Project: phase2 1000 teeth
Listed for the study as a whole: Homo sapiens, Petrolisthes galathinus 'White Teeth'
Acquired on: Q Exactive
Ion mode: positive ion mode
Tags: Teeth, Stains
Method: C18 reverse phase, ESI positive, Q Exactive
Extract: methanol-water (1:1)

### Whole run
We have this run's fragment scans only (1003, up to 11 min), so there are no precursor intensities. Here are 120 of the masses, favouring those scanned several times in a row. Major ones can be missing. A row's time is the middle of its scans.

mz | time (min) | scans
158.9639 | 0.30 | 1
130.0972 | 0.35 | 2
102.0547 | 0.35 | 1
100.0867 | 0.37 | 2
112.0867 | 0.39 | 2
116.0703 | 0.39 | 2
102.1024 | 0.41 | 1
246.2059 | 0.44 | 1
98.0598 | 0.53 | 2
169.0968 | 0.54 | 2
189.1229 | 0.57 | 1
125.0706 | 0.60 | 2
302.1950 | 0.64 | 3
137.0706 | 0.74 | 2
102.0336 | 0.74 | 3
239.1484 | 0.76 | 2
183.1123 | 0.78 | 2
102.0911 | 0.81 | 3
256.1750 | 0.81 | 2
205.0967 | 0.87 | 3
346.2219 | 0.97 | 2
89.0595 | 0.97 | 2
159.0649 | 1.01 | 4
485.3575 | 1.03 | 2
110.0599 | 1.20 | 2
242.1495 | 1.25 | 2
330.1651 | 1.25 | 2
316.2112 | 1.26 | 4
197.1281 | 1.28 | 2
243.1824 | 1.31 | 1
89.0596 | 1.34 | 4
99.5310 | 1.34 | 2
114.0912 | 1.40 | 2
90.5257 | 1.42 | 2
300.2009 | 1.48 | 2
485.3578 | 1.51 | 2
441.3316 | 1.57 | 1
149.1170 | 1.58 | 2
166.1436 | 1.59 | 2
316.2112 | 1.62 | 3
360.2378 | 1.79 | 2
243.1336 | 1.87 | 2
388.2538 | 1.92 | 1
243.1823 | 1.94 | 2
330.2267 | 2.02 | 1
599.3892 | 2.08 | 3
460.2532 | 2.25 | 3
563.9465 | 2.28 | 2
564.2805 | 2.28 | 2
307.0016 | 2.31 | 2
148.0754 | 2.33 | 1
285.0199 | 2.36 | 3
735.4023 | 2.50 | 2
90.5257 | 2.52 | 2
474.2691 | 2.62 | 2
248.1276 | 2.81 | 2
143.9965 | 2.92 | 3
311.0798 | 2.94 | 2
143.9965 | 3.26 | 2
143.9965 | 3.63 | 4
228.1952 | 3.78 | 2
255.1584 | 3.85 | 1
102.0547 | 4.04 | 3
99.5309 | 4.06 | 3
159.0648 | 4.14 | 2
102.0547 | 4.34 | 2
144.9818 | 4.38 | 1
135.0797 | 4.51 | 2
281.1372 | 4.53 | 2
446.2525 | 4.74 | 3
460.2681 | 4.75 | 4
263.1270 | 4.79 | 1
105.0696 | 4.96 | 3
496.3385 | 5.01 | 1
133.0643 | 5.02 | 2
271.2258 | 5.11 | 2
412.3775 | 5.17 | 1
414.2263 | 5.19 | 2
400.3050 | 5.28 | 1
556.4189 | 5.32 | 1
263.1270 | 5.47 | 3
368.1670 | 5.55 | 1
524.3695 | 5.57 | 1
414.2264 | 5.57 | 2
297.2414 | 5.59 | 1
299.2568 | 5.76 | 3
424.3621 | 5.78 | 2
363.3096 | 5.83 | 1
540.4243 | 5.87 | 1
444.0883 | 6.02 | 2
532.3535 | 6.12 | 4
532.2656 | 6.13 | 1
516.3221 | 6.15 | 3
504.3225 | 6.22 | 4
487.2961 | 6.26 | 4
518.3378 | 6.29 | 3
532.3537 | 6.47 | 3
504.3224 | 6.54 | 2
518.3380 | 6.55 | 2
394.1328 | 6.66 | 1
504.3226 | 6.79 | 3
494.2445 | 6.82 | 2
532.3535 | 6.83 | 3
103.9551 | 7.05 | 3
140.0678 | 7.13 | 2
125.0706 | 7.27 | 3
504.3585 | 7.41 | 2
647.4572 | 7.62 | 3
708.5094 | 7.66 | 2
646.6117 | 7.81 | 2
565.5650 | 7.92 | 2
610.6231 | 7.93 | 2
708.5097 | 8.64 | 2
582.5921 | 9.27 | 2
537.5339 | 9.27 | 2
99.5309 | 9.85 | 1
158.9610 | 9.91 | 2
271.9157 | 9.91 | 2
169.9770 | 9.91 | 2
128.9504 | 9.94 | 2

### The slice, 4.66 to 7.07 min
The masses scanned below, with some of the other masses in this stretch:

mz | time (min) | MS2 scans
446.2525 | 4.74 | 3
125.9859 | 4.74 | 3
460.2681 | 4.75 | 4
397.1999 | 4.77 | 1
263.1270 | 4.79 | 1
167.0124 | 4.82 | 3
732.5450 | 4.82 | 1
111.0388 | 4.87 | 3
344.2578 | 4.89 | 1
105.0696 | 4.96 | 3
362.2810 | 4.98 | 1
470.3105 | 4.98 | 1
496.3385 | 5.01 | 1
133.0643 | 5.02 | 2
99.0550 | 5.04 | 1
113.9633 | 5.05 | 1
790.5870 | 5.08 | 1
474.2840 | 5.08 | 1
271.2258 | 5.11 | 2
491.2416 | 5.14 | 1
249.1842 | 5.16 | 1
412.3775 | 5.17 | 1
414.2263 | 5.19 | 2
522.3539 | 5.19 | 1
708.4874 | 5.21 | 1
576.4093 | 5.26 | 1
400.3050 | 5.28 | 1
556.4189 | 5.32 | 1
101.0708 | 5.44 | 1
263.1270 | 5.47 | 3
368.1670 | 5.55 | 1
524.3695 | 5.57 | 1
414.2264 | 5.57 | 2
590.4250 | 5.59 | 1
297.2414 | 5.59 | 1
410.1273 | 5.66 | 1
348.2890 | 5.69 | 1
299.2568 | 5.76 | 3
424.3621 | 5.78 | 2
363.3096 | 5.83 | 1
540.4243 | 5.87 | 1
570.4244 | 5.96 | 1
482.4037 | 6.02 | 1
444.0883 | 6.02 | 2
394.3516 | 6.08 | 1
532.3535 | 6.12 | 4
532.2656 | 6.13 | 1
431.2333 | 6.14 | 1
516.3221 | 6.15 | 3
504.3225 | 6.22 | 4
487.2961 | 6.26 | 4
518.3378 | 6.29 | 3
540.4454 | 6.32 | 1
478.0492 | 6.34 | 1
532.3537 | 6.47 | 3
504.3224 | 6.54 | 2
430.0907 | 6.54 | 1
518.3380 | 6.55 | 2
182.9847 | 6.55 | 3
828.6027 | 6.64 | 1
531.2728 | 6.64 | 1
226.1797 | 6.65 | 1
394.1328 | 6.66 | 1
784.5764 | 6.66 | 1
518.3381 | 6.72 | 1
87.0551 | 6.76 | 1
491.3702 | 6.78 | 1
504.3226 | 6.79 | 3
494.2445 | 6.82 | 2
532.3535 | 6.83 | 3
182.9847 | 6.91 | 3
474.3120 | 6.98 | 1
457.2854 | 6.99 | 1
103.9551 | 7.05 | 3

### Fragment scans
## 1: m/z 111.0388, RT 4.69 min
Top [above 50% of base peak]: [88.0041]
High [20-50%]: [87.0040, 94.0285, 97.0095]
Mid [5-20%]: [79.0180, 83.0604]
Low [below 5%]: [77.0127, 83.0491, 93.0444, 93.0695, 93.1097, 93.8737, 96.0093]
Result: Unassigned.

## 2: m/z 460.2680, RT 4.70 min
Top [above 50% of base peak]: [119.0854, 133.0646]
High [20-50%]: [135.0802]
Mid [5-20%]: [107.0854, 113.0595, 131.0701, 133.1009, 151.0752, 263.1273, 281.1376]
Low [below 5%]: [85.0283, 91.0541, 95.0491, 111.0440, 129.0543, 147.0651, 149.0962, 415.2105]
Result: C26H38NO6+; most likely C26H34O6 as [M+NH4]+. No structure assigned. A better scan would help confirm this. Estimated probability 0.76.
Peak assignments:
m/z 281.1376 C15H21O5+
m/z 263.1273 C15H19O4+
m/z 151.0752 C9H11O2+
m/z 135.0802 C9H11O+
m/z 133.1009 C10H13+
m/z 133.0646 C9H9O+
m/z 131.0701 C6H11O3+
m/z 119.0854 C9H11+
m/z 113.0595 C6H9O2+
m/z 107.0854 C8H11+

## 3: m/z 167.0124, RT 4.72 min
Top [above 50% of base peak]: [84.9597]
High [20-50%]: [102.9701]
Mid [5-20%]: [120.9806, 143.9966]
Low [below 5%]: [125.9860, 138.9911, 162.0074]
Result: Reads as inorganic or metal-containing ion. Estimated probability 0.80.

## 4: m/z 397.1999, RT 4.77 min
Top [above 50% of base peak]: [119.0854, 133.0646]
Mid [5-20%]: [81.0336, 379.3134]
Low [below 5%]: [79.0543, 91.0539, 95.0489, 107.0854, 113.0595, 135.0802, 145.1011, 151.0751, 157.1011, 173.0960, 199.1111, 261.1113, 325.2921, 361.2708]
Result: Ion formula C24H29O5+; adduct and structure open. A better scan would help confirm this. Estimated probability 0.94.
Peak assignments:
m/z 133.0646 C9H9O+
m/z 119.0854 C9H11+
m/z 113.0595 C6H9O2+
m/z 81.0336 C5H5O+

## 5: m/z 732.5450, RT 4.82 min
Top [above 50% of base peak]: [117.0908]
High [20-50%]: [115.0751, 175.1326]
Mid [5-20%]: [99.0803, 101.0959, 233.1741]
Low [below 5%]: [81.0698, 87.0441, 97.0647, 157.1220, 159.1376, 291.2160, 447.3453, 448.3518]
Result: [M+NH4]+ of C36H74O13, probably PPG (12), CC(O)COC(C)COC(C)COC(C)COC(C)COC(C)COC(C)COC(C)COC(C)COC(C)COC(C)COC(C)CO. Estimated probability 0.89. Likely class: Organooxygen compounds.
Chance of each structure for C36H74O13 [M+NH4]+:
PPG (12), CC(O)COC(C)COC(C)COC(C)COC(C)COC(C)COC(C)COC(C)COC(C)COC(C)COC(C)COC(C)CO: 0.89
something else: 0.11
Peak assignments:
m/z 233.1741 C12H25O4+
m/z 175.1326 C9H19O3+
m/z 117.0908 C6H13O2+
m/z 115.0751 C6H11O2+
m/z 101.0959 C6H13O+
m/z 99.0803 C6H11O+
m/z 87.0441 C4H7O2+

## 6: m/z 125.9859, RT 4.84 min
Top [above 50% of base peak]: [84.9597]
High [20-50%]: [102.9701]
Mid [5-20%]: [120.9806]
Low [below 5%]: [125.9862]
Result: Likely calcium adduct ion: CaC3H4NO2+. Estimated probability 0.65.

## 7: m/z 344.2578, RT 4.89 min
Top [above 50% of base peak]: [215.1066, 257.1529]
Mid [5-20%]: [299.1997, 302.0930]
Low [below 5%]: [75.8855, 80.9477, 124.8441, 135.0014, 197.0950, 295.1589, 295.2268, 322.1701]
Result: Ion formula probably C22H34NO2+. Estimated probability 0.81.
Peak assignments:
m/z 299.1997 C20H27O2+ (C2H7N lost)
m/z 257.1529 C17H21O2+ (C5H13N lost)
m/z 215.1066 C14H15O2+

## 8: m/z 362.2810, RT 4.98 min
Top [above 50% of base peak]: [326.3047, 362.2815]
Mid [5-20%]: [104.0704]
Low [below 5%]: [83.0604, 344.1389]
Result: Ion formula probably C20H41ClNO2+. Estimated probability 0.64.
Chance of each structure for C20H40ClNO2 [M+H]+:
8-[3-chloropropyl(nonyl)amino]octanoic acid, CCCCCCCCCN(CCCCl)CCCCCCCC(=O)O: 0.11
something else: 0.89
Peak assignments:
m/z 362.2815 C20H41ClNO2+ precursor
m/z 326.3047 C20H40NO2+ (HCl lost)
m/z 104.0704 C4H10NO2+

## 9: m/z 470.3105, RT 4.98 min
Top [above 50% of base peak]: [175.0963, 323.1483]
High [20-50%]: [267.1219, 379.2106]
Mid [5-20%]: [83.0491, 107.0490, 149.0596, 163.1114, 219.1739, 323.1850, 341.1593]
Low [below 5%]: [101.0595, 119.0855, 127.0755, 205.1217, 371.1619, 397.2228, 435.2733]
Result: C25H44NO7+; most likely C25H40O7 as [M+NH4]+. No structure assigned. Estimated probability 0.84.
Chance of each structure for C25H40O7 [M+NH4]+:
CCC(=O)OCC(CO)(CO)COC(=O)CCc1cc(C(C)(C)C)c(O)c(C(C)(C)C)c1 (in silico): 0.20
something else: 0.80
Peak assignments:
m/z 341.1593 C17H25O7+
m/z 323.1850 C18H27O5+
m/z 267.1219 C14H19O5+
m/z 219.1739 C15H23O+
m/z 175.0963 C8H15O4+
m/z 163.1114 C11H15O+
m/z 149.0596 C9H9O2+
m/z 107.0490 C7H7O+
m/z 101.0595 C5H9O2+
m/z 83.0491 C5H7O+

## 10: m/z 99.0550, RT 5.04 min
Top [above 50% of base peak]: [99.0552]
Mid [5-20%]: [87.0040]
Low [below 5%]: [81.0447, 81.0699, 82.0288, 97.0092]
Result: C4H7N2O+; most likely C4H6N2O as [M+H]+. No structure assigned.

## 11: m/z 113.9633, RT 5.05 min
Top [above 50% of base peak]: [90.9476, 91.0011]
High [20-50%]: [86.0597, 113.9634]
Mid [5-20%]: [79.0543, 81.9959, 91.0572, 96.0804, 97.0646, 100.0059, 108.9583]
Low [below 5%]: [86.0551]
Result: Unassigned.

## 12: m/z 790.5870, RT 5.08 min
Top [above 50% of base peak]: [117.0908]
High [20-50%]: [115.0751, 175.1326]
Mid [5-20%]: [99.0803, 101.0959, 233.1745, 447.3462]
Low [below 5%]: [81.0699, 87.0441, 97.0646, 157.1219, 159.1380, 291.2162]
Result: [M+NH4]+ of C39H80O14, probably CC(O)COC(C)COC(C)COC(C)COC(C)COC(C)COC(C)COC(C)COC(C)COC(C)COC(C)COC(C)COC(C)CO. Estimated probability 0.76.
Chance of each structure for C39H80O14 [M+NH4]+:
CC(O)COC(C)COC(C)COC(C)COC(C)COC(C)COC(C)COC(C)COC(C)COC(C)COC(C)COC(C)COC(C)CO: 0.76
something else: 0.24
Peak assignments:
m/z 233.1745 C12H25O4+
m/z 175.1326 C9H19O3+
m/z 157.1219 C9H17O2+
m/z 117.0908 C6H13O2+
m/z 115.0751 C6H11O2+
m/z 101.0959 C6H13O+
m/z 99.0803 C6H11O+
m/z 87.0441 C4H7O2+

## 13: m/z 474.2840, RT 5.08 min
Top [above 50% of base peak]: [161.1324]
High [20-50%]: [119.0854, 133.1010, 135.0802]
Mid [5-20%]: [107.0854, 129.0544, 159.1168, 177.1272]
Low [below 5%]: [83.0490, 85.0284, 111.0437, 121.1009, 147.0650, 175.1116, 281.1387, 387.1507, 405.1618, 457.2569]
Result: C27H40NO6+; most likely C27H36O6 as [M+NH4]+. No structure assigned. Estimated probability 0.82.
Peak assignments:
m/z 177.1272 C12H17O+
m/z 161.1324 C12H17+
m/z 159.1168 C12H15+
m/z 135.0802 C9H11O+
m/z 133.1010 C10H13+
m/z 129.0544 C6H9O3+
m/z 119.0854 C9H11+
m/z 107.0854 C8H11+

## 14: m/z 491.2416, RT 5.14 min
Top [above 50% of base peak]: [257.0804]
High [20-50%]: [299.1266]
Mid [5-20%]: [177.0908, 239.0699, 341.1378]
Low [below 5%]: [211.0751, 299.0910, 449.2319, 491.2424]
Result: C30H35O6+; most likely C30H34O6 as [M+H]+. No structure assigned. Estimated probability 0.76.
Peak assignments:
m/z 491.2424 C30H35O6+ precursor
m/z 341.1378 C20H21O5+
m/z 299.1266 C18H19O4+
m/z 257.0804 C15H13O4+
m/z 239.0699 C15H11O3+
m/z 177.0908 C11H13O2+

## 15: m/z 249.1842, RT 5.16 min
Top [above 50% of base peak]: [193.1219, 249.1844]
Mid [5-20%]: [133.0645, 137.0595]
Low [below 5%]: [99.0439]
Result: [M+H]+ of C16H24O2; best candidate, uncertain: 3',5'-Bis(tert-butyl)-4'-hydroxyacetophenone, CC(=O)c1cc(C(C)(C)C)c(O)c(C(C)(C)C)c1. Estimated probability 0.59.
Chance of each structure for C16H24O2 [M+H]+:
3',5'-Bis(tert-butyl)-4'-hydroxyacetophenone, CC(=O)c1cc(C(C)(C)C)c(O)c(C(C)(C)C)c1: 0.59
2,5-bis(3-methylbutyl)cyclohexa-2,5-diene-1,4-dione, CC(C)CCC1=CC(=O)C(CCC(C)C)=CC1=O: 0.05
1-(3,5-dibutyl-4-hydroxyphenyl)ethanone, CCCCc1cc(C(C)=O)cc(CCCC)c1O: 0.03
something else: 0.33
Peak assignments:
m/z 249.1844 C16H25O2+ precursor
m/z 193.1219 C12H17O2+ (C4H8 lost)
m/z 137.0595 C8H9O2+
m/z 133.0645 C9H9O+

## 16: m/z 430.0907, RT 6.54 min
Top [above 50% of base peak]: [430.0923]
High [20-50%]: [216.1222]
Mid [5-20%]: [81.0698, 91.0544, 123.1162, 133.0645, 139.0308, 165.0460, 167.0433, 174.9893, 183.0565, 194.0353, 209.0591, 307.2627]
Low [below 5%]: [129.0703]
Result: Low-mass fragments fit 129.0703 C10H9+, 123.1162 C9H15+, 91.0544 C7H7+, 81.0698 C6H9+. Commonly read as 91.0544 (benzyl or tropylium), though other structures fit.

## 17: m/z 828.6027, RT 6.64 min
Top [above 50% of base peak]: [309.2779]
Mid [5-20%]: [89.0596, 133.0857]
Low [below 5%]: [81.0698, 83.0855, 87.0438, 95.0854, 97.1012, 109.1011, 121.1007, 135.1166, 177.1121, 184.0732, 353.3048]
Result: Tentatively CCCCCCCCC=CCCCCCCCC(=O)OCCOCCOCCOCCOCCOCCOCCOCCOCCOCCOCCOCCO or a related isomer (C42H82O14, [M+NH4]+). Estimated probability 0.68.
Peak assignments:
m/z 309.2779 C20H37O2+
m/z 133.0857 C6H13O3+
m/z 89.0596 C4H9O2+

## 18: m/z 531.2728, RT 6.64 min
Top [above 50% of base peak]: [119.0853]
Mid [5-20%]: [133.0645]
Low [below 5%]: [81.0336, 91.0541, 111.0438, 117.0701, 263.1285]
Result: Candidate ion formulas, none certain: C33H39O6+ 0.77. Under C33H39O6+: fragments: 133.0645 C9H9O+, 119.0853 C9H11+.

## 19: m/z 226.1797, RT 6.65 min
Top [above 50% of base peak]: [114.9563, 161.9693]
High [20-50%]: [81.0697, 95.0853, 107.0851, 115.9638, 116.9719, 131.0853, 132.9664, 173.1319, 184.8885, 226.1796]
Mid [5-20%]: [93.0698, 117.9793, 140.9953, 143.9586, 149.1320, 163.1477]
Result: Ion formula probably C13H24NO2+. Some main peaks are unassigned, so the spectrum may be mixed.

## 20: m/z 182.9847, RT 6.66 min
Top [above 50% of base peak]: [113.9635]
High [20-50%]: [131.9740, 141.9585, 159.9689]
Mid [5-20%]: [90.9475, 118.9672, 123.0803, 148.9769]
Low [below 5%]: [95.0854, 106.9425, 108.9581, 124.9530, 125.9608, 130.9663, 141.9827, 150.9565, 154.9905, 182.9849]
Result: Reads as inorganic or metal-containing ion. Estimated probability 0.80.

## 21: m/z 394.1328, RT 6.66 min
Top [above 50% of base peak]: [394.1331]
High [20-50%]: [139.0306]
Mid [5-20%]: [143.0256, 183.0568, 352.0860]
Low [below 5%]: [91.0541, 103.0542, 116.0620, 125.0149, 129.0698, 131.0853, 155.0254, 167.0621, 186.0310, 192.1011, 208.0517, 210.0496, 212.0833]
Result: Candidate ion formulas, none certain: C21H26Cl2NO2+ 0.21. Losses from the precursor: C3H6 to 352.0860. Low-mass fragments fit 131.0853 C10H11+, 91.0541 C7H7+.

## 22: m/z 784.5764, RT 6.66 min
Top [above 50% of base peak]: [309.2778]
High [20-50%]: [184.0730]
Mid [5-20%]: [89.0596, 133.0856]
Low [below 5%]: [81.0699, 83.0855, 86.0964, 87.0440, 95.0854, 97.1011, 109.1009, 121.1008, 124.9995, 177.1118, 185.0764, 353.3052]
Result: C40H82NO13+; most likely C40H78O13 as [M+NH4]+. No structure assigned. A better scan would help confirm this. Estimated probability 0.86.
Chance of each structure for C40H78O13 [M+NH4]+:
CCCCCCCCC=CCCCCCCCC(=O)OCCOCCOCCOCCOCCOCCOCCOCCOCCOCCOCCO (in silico): 0.16
something else: 0.84
Peak assignments:
m/z 309.2778 C20H37O2+
m/z 133.0856 C6H13O3+
m/z 89.0596 C4H9O2+

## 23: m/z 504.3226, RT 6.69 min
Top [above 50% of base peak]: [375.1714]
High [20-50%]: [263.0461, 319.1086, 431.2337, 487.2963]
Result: [M+NH4]+ of C29H43O4P; best candidate, uncertain: CC(C)(C)c1cc2c(c(C(C)(C)C)c1)OP(=O)(O)Oc1c(cc(C(C)(C)C)cc1C(C)(C)C)C2. Estimated probability 0.63.
Chance of each structure for C29H43O4P [M+NH4]+:
CC(C)(C)c1cc2c(c(C(C)(C)C)c1)OP(=O)(O)Oc1c(cc(C(C)(C)C)cc1C(C)(C)C)C2: 0.63
something else: 0.37
Peak assignments:
m/z 487.2963 C29H44O4P+ (NH3 lost)
m/z 431.2337 C25H36O4P+ (C4H11N lost)
m/z 375.1714 C21H28O4P+
m/z 319.1086 C17H20O4P+
m/z 263.0461 C13H12O4P+

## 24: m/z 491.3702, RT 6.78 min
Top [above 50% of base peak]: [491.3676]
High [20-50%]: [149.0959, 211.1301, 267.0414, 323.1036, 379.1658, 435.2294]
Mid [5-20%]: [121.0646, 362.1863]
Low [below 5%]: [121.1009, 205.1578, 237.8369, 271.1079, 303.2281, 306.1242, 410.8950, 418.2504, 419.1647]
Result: Ion formula probably C28H52NaO5+. A better scan would help confirm this.

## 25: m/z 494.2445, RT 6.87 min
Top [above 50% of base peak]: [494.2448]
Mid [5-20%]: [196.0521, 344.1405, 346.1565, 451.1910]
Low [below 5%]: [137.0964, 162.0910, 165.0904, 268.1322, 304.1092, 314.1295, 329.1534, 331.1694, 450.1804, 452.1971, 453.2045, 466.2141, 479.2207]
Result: Candidate ion formulas, none certain: C29H37NO4P+ 0.64; C30H37ClNO3+ 0.15. If right, neutral C29H36NO4P, [M+H]+. Under C29H37NO4P+: peaks explained: 466.2141 C27H33NO4P+, 450.1804 C26H29NO4P+, 346.1565 C19H25NO3P+, 344.1405 C19H23NO3P+, 304.1092 C16H19NO3P+, 162.0910 C10H12NO+, 137.0964 C9H13O+.

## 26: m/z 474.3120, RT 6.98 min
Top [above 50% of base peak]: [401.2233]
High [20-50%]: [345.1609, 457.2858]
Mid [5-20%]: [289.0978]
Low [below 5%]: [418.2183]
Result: Ion formula probably C28H45NO3P+. A better scan would help confirm this. Estimated probability 0.66.
Peak assignments:
m/z 457.2858 C28H42O3P+ (NH3 lost)
m/z 401.2233 C24H34O3P+ (C4H11N lost)
m/z 345.1609 C20H26O3P+
m/z 289.0978 C16H18O3P+

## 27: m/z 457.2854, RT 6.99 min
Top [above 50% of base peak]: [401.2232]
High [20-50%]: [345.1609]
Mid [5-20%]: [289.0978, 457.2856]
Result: C28H42O3P+; most likely C28H41O3P as [M+H]+. No structure assigned. Estimated probability 0.71.
Chance of each structure for C28H41O3P [M+H]+:
CC(C)(C)c1cc(C(C)(C)C)c2op(O)oc3c(C(C)(C)C)cc(C(C)(C)C)cc3c2c1: 0.27
something else: 0.73
Peak assignments:
m/z 457.2856 C28H42O3P+ precursor
m/z 401.2232 C24H34O3P+ (C4H8 lost)
m/z 345.1609 C20H26O3P+
m/z 289.0978 C16H18O3P+

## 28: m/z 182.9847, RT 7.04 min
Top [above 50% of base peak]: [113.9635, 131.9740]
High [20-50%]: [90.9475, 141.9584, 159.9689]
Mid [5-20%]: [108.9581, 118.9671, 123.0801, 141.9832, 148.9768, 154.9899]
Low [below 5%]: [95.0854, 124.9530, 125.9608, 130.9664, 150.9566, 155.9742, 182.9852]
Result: Reads as inorganic or metal-containing ion. Estimated probability 0.80.

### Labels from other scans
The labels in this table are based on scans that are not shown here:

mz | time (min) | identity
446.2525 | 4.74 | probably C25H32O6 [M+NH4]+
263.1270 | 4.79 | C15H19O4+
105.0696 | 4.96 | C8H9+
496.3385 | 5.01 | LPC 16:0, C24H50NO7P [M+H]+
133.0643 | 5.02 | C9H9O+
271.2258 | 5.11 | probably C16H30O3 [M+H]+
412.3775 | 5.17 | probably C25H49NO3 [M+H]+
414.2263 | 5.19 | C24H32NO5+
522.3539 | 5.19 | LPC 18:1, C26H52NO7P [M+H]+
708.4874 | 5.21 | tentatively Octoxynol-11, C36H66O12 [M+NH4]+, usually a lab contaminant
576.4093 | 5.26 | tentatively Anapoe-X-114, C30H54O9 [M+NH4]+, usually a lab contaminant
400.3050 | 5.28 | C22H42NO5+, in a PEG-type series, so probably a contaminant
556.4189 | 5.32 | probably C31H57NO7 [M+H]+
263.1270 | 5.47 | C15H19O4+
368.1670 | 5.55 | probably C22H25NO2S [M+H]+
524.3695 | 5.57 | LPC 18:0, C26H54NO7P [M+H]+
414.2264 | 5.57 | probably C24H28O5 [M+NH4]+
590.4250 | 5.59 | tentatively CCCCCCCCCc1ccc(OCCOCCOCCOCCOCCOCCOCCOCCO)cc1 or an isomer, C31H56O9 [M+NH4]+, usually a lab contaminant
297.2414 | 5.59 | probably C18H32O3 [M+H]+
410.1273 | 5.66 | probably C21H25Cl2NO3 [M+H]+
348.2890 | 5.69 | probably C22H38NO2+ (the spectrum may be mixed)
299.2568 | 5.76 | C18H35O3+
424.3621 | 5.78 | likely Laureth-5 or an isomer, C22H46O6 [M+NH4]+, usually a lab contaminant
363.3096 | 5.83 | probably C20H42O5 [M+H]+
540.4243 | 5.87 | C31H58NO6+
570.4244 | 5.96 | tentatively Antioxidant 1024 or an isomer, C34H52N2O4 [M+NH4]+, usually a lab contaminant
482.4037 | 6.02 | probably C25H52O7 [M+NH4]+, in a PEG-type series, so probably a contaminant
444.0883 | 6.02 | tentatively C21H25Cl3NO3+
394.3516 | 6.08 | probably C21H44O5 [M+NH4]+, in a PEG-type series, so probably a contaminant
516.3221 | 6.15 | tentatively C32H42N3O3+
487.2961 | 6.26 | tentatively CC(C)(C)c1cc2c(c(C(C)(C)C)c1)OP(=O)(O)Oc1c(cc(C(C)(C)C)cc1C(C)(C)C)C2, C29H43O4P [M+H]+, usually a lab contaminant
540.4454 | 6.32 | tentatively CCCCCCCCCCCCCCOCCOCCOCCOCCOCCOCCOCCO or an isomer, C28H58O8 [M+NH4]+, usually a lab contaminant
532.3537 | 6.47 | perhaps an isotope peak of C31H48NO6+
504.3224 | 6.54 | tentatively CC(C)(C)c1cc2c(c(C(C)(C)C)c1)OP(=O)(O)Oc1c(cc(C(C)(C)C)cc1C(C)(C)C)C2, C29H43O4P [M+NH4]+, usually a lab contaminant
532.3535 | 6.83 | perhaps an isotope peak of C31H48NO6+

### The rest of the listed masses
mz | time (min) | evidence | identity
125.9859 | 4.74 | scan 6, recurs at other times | probably a calcium adduct ion (perhaps background, or a peak's tail)
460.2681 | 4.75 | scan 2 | probably C26H34O6 [M+NH4]+
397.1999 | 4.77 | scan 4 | probably C24H29O5+
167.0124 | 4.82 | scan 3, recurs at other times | probably an inorganic or metal-containing ion (perhaps background, or a peak's tail)
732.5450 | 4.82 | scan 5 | likely PPG (12), C36H74O13 [M+NH4]+, usually a lab contaminant
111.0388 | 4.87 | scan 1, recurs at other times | unknown (perhaps background, or a peak's tail)
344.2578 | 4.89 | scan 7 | tentatively C22H34NO2+
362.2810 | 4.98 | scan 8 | tentatively C20H41ClNO2+
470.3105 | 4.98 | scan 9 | probably C25H40O7 [M+NH4]+
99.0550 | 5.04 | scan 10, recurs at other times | probably C4H6N2O [M+H]+ (perhaps background, or a peak's tail)
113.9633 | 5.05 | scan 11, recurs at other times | unknown (perhaps background, or a peak's tail)
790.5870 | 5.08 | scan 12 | likely CC(O)COC(C)COC(C)COC(C)COC(C)COC(C)COC(C)COC(C)COC(C)COC(C)COC(C)COC(C)COC(C)CO, C39H80O14 [M+NH4]+, usually a lab contaminant
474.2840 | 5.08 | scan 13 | probably C27H36O6 [M+NH4]+
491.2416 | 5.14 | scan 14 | probably C30H34O6 [M+H]+
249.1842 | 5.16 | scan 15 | tentatively 3',5'-Bis(tert-butyl)-4'-hydroxyacetophenone, C16H24O2 [M+H]+, usually a lab contaminant
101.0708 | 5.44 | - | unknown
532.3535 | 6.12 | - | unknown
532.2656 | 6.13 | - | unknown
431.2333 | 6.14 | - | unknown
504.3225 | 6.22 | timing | probably [M+NH4]+ of the molecule that gives 487.2961 (C29H43O4P), usually a lab contaminant
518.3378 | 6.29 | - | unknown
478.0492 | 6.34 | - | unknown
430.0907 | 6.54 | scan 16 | unknown
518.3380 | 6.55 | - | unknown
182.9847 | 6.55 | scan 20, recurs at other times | probably an inorganic or metal-containing ion (perhaps background, or a peak's tail)
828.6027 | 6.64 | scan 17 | tentatively CCCCCCCCC=CCCCCCCCC(=O)OCCOCCOCCOCCOCCOCCOCCOCCOCCOCCOCCOCCO or an isomer, C42H82O14 [M+NH4]+, usually a lab contaminant
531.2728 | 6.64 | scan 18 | unknown
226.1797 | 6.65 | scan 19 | tentatively C13H24NO2+ (the spectrum may be mixed)
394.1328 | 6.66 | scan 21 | unknown
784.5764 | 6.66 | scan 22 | probably C40H78O13 [M+NH4]+
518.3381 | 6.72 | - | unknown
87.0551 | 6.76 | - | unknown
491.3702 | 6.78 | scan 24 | tentatively C28H52NaO5+
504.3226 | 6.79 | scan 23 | tentatively CC(C)(C)c1cc2c(c(C(C)(C)C)c1)OP(=O)(O)Oc1c(cc(C(C)(C)C)cc1C(C)(C)C)C2, C29H43O4P [M+NH4]+, usually a lab contaminant
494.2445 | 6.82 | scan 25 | unknown
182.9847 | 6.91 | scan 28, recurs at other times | probably an inorganic or metal-containing ion (perhaps background, or a peak's tail)
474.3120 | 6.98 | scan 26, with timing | probably [M+NH4]+ of the molecule that gives 457.2854 (C28H41O3P)
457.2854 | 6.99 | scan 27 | probably C28H41O3P [M+H]+
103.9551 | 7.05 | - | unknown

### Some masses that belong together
- At 6.26 min, 2 masses probably come from one molecule, tentatively CC(C)(C)c1cc2c(c(C(C)(C)C)c1)OP(=O)(O)Oc1c(cc(C(C)(C)C)cc1C(C)(C)C)C2 (C29H43O4P), usually a lab contaminant: 487.2961 [M+H]+ and 504.3225 [M+NH4]+.
- At 6.99 min, 2 masses probably come from one molecule, C28H41O3P: 457.2854 [M+H]+ and 474.3120 [M+NH4]+.